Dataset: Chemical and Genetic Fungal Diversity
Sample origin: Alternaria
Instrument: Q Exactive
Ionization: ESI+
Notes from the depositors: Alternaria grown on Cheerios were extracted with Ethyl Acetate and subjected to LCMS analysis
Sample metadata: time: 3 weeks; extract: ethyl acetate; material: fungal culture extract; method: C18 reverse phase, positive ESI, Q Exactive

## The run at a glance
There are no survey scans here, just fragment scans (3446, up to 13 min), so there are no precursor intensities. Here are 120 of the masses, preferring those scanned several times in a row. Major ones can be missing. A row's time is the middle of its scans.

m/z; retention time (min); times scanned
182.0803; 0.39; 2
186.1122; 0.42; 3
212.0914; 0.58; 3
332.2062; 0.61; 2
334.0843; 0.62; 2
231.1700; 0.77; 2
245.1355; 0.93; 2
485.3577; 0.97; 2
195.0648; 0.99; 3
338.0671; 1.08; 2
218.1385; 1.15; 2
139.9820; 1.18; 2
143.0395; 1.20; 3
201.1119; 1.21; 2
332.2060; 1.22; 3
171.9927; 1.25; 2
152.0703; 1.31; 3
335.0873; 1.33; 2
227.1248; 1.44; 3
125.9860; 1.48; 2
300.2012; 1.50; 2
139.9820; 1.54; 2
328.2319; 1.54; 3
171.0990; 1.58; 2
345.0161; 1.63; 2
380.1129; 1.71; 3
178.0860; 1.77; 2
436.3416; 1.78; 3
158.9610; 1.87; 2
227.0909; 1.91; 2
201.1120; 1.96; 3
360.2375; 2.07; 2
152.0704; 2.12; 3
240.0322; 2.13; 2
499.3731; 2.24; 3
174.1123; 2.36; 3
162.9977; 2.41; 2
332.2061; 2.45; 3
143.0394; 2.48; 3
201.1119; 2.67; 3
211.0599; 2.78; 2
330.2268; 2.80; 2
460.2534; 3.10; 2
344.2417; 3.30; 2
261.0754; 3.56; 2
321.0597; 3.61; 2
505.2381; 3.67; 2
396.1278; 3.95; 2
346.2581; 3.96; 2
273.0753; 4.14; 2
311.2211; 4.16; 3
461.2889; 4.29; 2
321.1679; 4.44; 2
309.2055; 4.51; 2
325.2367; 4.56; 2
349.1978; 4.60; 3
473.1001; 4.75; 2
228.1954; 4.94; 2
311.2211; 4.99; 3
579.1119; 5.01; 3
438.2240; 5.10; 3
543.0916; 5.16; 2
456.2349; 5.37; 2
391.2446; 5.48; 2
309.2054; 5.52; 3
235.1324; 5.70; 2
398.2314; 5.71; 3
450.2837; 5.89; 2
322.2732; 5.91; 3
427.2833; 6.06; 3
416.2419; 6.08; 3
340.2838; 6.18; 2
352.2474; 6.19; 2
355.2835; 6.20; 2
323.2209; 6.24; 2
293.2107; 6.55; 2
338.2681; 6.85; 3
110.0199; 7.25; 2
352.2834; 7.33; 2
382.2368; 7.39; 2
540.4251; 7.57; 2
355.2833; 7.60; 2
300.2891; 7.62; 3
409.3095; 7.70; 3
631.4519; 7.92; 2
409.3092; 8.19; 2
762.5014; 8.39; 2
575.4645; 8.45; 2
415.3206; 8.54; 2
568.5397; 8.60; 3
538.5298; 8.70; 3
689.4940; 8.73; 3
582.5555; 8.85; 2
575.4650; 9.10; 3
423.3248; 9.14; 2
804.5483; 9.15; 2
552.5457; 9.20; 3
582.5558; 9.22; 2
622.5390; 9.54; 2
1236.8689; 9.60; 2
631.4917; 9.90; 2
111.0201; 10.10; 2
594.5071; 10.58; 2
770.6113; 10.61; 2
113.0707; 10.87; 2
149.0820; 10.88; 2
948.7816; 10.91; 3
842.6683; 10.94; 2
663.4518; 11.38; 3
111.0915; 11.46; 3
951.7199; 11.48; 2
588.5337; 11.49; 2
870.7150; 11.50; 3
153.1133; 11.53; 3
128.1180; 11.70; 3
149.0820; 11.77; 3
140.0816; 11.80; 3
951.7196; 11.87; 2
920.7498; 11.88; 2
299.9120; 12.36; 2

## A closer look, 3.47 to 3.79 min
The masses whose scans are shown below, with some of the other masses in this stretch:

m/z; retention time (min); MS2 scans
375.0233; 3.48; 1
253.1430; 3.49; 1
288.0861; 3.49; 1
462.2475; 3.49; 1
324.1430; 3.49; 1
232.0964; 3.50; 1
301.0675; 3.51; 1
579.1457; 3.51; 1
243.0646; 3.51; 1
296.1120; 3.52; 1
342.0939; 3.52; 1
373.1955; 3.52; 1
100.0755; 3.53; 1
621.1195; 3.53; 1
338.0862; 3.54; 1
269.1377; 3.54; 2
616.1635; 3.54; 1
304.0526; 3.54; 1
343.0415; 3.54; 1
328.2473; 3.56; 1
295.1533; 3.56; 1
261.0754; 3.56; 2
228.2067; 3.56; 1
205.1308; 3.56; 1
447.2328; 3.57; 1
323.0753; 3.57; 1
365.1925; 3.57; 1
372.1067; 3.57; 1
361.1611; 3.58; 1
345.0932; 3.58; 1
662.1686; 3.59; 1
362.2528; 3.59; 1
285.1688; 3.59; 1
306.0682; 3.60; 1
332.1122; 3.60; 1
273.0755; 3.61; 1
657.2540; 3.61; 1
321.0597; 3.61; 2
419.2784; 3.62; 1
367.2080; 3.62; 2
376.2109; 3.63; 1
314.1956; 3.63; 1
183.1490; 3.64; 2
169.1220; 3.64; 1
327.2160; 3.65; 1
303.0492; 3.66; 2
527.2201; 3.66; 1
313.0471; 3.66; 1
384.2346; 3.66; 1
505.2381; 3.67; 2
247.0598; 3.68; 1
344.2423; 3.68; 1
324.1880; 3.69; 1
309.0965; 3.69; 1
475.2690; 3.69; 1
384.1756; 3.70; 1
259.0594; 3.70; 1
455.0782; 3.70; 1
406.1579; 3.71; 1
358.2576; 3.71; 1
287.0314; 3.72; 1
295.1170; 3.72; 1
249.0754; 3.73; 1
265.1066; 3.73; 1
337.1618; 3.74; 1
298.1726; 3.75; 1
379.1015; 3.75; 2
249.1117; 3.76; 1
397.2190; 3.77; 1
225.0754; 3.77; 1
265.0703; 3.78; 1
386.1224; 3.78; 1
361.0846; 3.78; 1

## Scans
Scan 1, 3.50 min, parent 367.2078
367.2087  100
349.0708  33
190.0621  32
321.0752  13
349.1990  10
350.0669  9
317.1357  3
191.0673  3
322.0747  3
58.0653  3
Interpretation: Ion formula probably C18H32NaO6+. This scan alone may not settle the call.

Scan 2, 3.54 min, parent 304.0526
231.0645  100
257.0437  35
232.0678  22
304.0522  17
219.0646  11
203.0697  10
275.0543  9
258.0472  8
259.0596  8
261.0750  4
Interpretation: Ion formula probably C15H11O7+. What was isolated is the M+1 isotope of that ion. Estimated probability 0.86.

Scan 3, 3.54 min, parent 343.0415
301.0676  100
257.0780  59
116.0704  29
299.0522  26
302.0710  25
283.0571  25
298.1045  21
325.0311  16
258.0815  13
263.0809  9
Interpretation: Precursor loses H2O to 325.0311, CO2 to 299.0522. Fragments: 325.0311 C15H10NaO7+, 299.0522 C14H12NaO6+. Likely formula C15H12O8 ([M+Na]+, ion C15H12NaO8+). Much of the strong signal is not assigned to this ion.

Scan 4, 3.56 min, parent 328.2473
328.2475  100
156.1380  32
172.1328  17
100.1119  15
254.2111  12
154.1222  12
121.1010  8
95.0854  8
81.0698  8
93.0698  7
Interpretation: Assigned product ions: 254.2111 C15H28NO2+, 172.1328 C9H18NO2+, 156.1380 C9H18NO+, 154.1222 C9H16NO+, 100.1119 C6H14N+, 95.0854 C7H11+. Ion formula C18H34NO4+; adduct and structure open. Estimated probability 0.97.

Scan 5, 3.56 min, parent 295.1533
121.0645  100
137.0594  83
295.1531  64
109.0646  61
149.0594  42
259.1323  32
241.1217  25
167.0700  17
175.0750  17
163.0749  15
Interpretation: Assigned ions: 149.0594 C9H9O2+, 137.0594 C8H9O2+, 121.0645 C8H9O+, 109.0646 C7H9O+. Likely formula C16H22O5 ([M+H]+, ion C16H23O5+). Estimated probability 0.95.

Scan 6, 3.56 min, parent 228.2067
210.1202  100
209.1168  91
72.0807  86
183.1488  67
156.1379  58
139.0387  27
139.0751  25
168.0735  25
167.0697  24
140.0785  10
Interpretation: Precursor loses C2H7N to 183.1488. Ion formula C12H26N3O+; adduct and structure open. This scan alone may not settle the call. Much of the strong signal is not assigned to this ion.

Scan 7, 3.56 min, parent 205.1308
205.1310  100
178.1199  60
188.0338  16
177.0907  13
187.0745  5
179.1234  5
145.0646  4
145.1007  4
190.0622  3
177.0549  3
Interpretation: Precursor loses HCN to 178.1199. Ion formula probably C10H18N2NaO+. This scan alone may not settle the call. Estimated probability 0.81.

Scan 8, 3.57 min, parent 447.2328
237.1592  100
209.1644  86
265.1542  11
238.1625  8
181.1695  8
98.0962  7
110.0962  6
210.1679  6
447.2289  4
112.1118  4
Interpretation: Ion formula probably C20H35N2O9+. Another ion of the same compound would help confirm this. Estimated probability 0.55.

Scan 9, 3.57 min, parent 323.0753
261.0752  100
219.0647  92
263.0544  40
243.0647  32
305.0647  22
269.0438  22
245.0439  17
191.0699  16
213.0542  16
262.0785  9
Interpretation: Peaks explained: 263.0544 C13H11O6+, 261.0752 C14H13O5+, 243.0647 C14H11O4+, 219.0647 C12H11O4+. Ion formula C15H15O8+; adduct and structure open. Estimated probability 1.00.

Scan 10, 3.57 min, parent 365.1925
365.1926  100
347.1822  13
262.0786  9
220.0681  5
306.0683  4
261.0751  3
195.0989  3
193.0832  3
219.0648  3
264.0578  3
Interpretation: Precursor loses H2O to 347.1822. Ion formula C18H30NaO6+; adduct and structure open. This scan alone may not settle the call.

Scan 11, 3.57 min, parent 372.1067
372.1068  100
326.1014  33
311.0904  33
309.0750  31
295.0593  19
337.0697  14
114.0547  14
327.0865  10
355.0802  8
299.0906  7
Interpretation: Peaks explained: 326.1014 C18H16NO5+, 311.0904 C18H15O5+, 309.0750 C18H13O5+. Ion formula C19H18NO7+; adduct and structure open. Estimated probability 0.99.

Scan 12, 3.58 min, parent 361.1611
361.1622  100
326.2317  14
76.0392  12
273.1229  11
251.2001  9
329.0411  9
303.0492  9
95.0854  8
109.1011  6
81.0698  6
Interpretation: Ion formula C18H26NaO6+; adduct and structure open. This scan alone may not settle the call.

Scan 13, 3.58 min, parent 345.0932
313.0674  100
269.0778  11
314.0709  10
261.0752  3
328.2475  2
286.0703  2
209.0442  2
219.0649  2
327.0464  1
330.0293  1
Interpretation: Precursor loses CH4O to 313.0674. Likely formula C16H18O7 ([M+Na]+, ion C16H18NaO7+). This scan alone may not settle the call. Estimated probability 0.75.

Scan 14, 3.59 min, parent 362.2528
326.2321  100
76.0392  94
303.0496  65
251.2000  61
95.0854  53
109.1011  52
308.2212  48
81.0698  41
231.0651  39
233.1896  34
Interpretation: Fragment formulas: 326.2321 C18H32NO4+, 308.2212 C18H30NO3+, 251.2000 C16H27O2+, 109.1011 C8H13+, 95.0854 C7H11+, 76.0392 C2H6NO2+. Likely formula C18H35NO6 ([M+H]+, ion C18H36NO6+). Estimated probability 0.94. Likely class: Carboxylic acids and derivatives.
Possible structures for C18H35NO6 [M+H]+ (probability):
O=C(O)CNC(=O)CCCCCCCC(O)C(O)CCCCCCO (in silico), p=0.16
not listed, p=0.84

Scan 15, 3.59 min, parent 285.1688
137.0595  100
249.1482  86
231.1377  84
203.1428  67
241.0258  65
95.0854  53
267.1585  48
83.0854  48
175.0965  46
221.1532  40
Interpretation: Assigned product ions: 249.1482 C15H21O3+, 137.0595 C8H9O2+. Ion formula C15H25O5+; adduct and structure open. Estimated probability 1.00.

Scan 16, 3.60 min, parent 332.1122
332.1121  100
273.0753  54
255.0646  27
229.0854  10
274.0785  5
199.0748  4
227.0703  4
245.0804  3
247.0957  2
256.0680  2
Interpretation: Assigned ions: 273.0753 C15H13O5+, 255.0646 C15H11O4+, 245.0804 C14H13O4+, 229.0854 C14H13O3+, 227.0703 C14H11O3+, 199.0748 C13H11O2+. Ion formula probably C17H18NO6+. Estimated probability 0.74.

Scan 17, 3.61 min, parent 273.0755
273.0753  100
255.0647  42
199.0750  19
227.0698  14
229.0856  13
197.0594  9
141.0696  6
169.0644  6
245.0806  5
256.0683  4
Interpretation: Assigned product ions: 255.0647 C15H11O4+, 229.0856 C14H13O3+, 227.0698 C14H11O3+, 199.0750 C13H11O2+. Ion formula C15H13O5+; adduct and structure open. Estimated probability 1.00.

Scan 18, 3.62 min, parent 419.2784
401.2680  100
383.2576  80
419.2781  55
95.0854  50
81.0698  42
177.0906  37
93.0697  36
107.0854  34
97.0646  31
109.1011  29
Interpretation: Peaks explained: 401.2680 C25H37O4+, 383.2576 C25H35O3+, 95.0854 C7H11+, 81.0698 C6H9+. Likely formula C25H38O5 ([M+H]+, ion C25H39O5+). Estimated probability 0.85.

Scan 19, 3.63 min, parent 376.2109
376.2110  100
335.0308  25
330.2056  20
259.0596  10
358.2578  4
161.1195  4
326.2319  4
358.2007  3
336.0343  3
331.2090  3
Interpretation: Precursor loses H2O to 358.2007, CH2O2 to 330.2056. Ion formula probably C21H30NO5+. This scan alone may not settle the call.

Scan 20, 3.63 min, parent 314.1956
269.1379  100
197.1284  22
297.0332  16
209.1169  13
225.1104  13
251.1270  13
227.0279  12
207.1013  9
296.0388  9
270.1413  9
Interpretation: Precursor loses C2H7N to 269.1379. Ion formula C16H28NO5+; adduct and structure open. This scan alone may not settle the call. Estimated probability 0.94.

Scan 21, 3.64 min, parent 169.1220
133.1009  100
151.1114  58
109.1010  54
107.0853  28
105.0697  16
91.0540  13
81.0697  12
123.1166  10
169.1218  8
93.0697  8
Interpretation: Peaks explained: 151.1114 C10H15O+, 133.1009 C10H13+, 109.1010 C8H13+, 107.0853 C8H11+. Ion formula C10H17O2+; adduct and structure open. Estimated probability 1.00. Likely class: Lactones.

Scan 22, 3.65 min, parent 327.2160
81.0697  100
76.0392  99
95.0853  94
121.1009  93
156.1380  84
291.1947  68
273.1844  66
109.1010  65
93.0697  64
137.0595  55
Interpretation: Precursor loses 2 H2O to 291.1947, 3 H2O to 273.1844. Assigned product ions: 291.1947 C18H27O3+, 273.1844 C18H25O2+, 109.1010 C8H13+, 95.0853 C7H11+, 93.0697 C7H9+, 81.0697 C6H9+. Likely formula C18H30O5 ([M+H]+, ion C18H31O5+). Estimated probability 0.81.

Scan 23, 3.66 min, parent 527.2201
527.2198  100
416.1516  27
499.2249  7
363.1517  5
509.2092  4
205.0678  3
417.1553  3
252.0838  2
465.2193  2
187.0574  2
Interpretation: Precursor loses H2O to 509.2092, CO to 499.2249. Fragment formulas: 499.2249 C21H36N2NaO10+, 416.1516 C16H27NNaO10+. Ion formula probably C22H36N2NaO11+. Estimated probability 0.51.

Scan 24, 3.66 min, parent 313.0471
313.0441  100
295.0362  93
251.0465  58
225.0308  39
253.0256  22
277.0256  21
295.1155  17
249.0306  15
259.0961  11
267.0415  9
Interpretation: Precursor loses H2O to 295.0362, 2 H2O to 277.0256, C2H4O2 to 253.0256, CH2O2 + H2O to 249.0306. Candidate ion formulas, none certain: C13H14O7P+ 0.61; C14H14ClO6+ 0.33. If right, neutral C13H13O7P, [M+H]+. Assuming C13H14O7P+: fragments: 295.0362 C13H12O6P+, 251.0465 C12H12O4P+.

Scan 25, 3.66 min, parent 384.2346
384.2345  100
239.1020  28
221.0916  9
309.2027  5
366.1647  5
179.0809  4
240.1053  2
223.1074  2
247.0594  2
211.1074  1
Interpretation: Comes out with scan 14, and the two masses fit one molecule, C18H35NO6, as [M+H]+ there and [M+Na]+ here. So this ion is probably C18H35NNaO6+.

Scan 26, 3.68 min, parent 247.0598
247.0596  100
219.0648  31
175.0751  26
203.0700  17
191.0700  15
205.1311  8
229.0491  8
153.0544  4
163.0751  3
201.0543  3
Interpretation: Assigned product ions: 219.0648 C12H11O4+, 203.0700 C12H11O3+, 191.0700 C11H11O3+, 175.0751 C11H11O2+. Ion formula C13H11O5+; adduct and structure open. Estimated probability 1.00.

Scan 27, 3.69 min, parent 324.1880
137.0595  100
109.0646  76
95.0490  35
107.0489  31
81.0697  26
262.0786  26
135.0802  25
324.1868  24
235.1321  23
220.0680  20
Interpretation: Ion formula probably C18H27O5+. What was isolated is the M+1 isotope of that ion. Estimated probability 0.78.

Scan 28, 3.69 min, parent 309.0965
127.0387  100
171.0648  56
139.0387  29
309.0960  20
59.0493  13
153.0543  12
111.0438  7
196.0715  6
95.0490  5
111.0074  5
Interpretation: Fragment formulas: 171.0648 C8H11O4+, 153.0543 C8H9O3+, 139.0387 C7H7O3+, 127.0387 C6H7O3+, 111.0438 C6H7O2+, 59.0493 C3H7O+. Likely formula C15H16O7 ([M+H]+, ion C15H17O7+). Estimated probability 0.85.

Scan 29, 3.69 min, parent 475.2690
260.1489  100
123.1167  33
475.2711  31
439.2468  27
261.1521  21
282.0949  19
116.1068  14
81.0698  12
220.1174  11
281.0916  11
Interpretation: Ion formula C27H39O7+; adduct and structure open. This scan alone may not settle the call. Much of the strong signal is not assigned to this ion.

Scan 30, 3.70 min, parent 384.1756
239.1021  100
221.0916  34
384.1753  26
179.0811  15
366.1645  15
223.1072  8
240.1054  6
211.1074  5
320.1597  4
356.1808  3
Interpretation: Peaks explained: 239.1021 C11H15N2O4+, 221.0916 C11H13N2O3+, 179.0811 C9H11N2O2+. Likely formula C17H25N3O7 ([M+H]+, ion C17H26N3O7+). Estimated probability 0.86. Likely class: Carboxylic acids and derivatives.

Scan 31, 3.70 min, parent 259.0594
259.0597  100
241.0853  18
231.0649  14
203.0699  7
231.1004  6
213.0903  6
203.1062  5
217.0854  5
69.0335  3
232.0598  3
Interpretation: Precursor loses CO to 231.0649. Ion formula probably C14H11O5+.

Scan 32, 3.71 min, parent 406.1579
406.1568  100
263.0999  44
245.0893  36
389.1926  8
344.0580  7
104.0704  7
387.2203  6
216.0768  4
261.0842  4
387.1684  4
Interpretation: Appears at about the same time as scan 30, and together they fit one molecule, C17H25N3O7, as [M+H]+ there and [M+Na]+ here. So this ion is probably C17H25N3NaO7+.

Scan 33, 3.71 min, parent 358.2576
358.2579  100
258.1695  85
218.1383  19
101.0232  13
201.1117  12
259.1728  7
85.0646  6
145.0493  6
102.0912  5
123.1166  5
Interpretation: Peaks explained: 258.1695 C13H24NO4+, 218.1383 C10H20NO4+, 101.0232 C4H5O3+. Likely formula C19H35NO5 ([M+H]+, ion C19H36NO5+). Estimated probability 0.99.
Possible structures for C19H35NO5 [M+H]+ (probability):
CCCCOC(=O)CCC(=O)OCCN1C(C)(C)CC(O)CC1(C)C (in silico), p=0.20
CC(C)COC(=O)CCC(=O)OCCN1C(C)(C)CC(O)CC1(C)C (in silico), p=0.03
not listed, p=0.77

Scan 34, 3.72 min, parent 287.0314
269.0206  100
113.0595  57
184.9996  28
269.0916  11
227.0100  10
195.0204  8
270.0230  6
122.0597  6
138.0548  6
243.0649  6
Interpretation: Precursor loses H2O to 269.0206, C2H4O2 to 227.0100. Likely formula C13H12O5 ([M+K]+, ion C13H12KO5+). Another ion of the same compound would help confirm this. Estimated probability 0.72.

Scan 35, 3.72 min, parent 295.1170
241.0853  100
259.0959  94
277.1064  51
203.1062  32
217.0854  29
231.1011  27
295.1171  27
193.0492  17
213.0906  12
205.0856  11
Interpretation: Peaks explained: 277.1064 C15H17O5+, 259.0959 C15H15O4+, 241.0853 C15H13O3+, 203.1062 C13H15O2+. Ion formula C15H19O6+; adduct and structure open. Estimated probability 1.00.

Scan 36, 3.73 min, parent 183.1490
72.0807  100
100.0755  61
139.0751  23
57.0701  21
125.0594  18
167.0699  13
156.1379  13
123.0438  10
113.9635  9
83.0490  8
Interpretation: Fragment formulas: 156.1379 C9H18NO+, 100.0755 C5H10NO+, 72.0807 C4H10N+, 57.0701 C4H9+. Ion formula C10H19N2O+; adduct and structure open. Estimated probability 1.00.

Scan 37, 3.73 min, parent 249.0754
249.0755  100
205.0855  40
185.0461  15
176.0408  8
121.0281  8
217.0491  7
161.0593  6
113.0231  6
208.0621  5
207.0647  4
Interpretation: Elutes with scan 34, and together they fit one molecule, C13H12O5, as [M+K]+ there and [M+H]+ here. The ion is then C13H13O5+.

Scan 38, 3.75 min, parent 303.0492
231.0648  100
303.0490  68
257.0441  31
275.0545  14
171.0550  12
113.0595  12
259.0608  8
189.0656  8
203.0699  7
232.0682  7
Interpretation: Peaks explained: 275.0545 C14H11O6+, 257.0441 C14H9O5+, 231.0648 C13H11O4+. Ion formula C15H11O7+; adduct and structure open. Estimated probability 1.00.

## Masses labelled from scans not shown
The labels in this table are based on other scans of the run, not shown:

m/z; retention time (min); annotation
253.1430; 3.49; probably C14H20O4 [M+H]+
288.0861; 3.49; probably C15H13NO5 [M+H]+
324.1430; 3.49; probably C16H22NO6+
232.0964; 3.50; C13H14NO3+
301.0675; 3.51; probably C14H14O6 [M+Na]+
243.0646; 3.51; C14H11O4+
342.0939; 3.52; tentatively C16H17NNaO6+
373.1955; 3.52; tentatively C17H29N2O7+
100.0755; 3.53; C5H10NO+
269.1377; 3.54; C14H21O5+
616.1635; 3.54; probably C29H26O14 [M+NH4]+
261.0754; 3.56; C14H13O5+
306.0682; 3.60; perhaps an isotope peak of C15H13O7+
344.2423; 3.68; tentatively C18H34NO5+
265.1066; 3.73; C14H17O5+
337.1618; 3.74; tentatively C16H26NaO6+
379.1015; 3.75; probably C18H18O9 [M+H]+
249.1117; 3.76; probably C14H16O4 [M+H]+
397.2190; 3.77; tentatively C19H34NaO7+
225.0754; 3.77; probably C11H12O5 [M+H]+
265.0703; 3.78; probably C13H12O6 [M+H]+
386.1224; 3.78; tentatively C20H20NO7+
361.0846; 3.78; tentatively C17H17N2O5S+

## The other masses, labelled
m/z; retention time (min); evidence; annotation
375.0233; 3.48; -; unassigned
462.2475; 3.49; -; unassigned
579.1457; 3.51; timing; probably [2M+Na]+ of the molecule that gives 301.0675 (C14H14O6)
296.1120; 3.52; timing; probably [M+NH4]+ of the molecule that gives 301.0675 (C14H14O6)
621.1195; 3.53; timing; probably [M+Na]+ of the molecule that gives 616.1635 (C29H26O14)
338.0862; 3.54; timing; probably [M+NH4]+ of the molecule that gives 343.0415 (C15H12O8)
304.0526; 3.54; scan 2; perhaps an isotope peak of C15H11O7+
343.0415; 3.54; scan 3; probably C15H12O8 [M+Na]+ (the spectrum may be mixed)
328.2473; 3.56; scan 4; C18H34NO4+
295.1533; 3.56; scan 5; probably C16H22O5 [M+H]+
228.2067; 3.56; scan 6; probably C12H26N3O+ (the spectrum may be mixed)
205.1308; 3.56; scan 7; tentatively C10H18N2NaO+
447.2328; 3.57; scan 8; tentatively C20H35N2O9+
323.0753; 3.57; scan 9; C15H15O8+
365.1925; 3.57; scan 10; probably C18H30NaO6+
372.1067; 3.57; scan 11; C19H18NO7+
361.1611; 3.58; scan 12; probably C18H26NaO6+
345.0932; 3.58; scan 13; probably C16H18O7 [M+Na]+
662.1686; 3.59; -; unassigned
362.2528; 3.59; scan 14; probably C18H35NO6 [M+H]+
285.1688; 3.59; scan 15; C15H25O5+
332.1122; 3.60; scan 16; tentatively C17H18NO6+
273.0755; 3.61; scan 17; C15H13O5+
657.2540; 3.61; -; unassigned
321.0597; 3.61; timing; probably [M+H]+ of the molecule that gives 343.0415 (C15H12O8)
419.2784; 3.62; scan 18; probably C25H38O5 [M+H]+
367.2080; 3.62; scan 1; tentatively C18H32NaO6+
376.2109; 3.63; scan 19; tentatively C21H30NO5+
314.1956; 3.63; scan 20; probably C16H28NO5+
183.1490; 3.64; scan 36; C10H19N2O+
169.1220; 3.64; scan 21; C10H17O2+
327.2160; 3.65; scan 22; probably C18H30O5 [M+H]+
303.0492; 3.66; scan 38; C15H11O7+
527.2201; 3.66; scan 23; tentatively C22H36N2NaO11+
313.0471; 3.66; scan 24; unassigned
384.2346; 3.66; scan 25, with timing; probably [M+Na]+ of the molecule that gives 362.2528 (C18H35NO6)
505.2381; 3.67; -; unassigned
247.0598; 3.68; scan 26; C13H11O5+
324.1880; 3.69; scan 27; perhaps an isotope peak of C18H27O5+
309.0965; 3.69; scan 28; probably C15H16O7 [M+H]+
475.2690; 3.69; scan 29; probably C27H39O7+ (the spectrum may be mixed)
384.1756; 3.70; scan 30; probably C17H25N3O7 [M+H]+
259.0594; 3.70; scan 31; tentatively C14H11O5+
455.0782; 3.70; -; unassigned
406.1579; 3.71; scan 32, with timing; probably [M+Na]+ of the molecule that gives 384.1756 (C17H25N3O7)
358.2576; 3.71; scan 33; probably C19H35NO5 [M+H]+
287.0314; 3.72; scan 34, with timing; probably [M+K]+ of the molecule that gives 249.0754 (C13H12O5)
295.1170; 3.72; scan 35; C15H19O6+
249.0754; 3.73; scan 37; probably C13H12O5 [M+H]+
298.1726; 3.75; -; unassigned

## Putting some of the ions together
- At 3.51 min, 3 masses probably come from one molecule, C14H14O6: 301.0675 [M+Na]+, 296.1120 [M+NH4]+ and 579.1457 [2M+Na]+.
- At 3.54 min, 2 masses probably come from one molecule, C29H26O14: 616.1635 [M+NH4]+ and 621.1195 [M+Na]+.
- At 3.54 min, 3 masses probably come from one molecule, C15H12O8: 343.0415 [M+Na]+, 321.0597 [M+H]+ and 338.0862 [M+NH4]+.
- At 3.59 min, 2 masses probably come from one molecule, C18H35NO6: 362.2528 [M+H]+ and 384.2346 [M+Na]+.
- At 3.70 min, 2 masses probably come from one molecule, C17H25N3O7: 384.1756 [M+H]+ and 406.1579 [M+Na]+.
- At 3.73 min, 2 masses probably come from one molecule, C13H12O5: 249.0754 [M+H]+ and 287.0314 [M+K]+.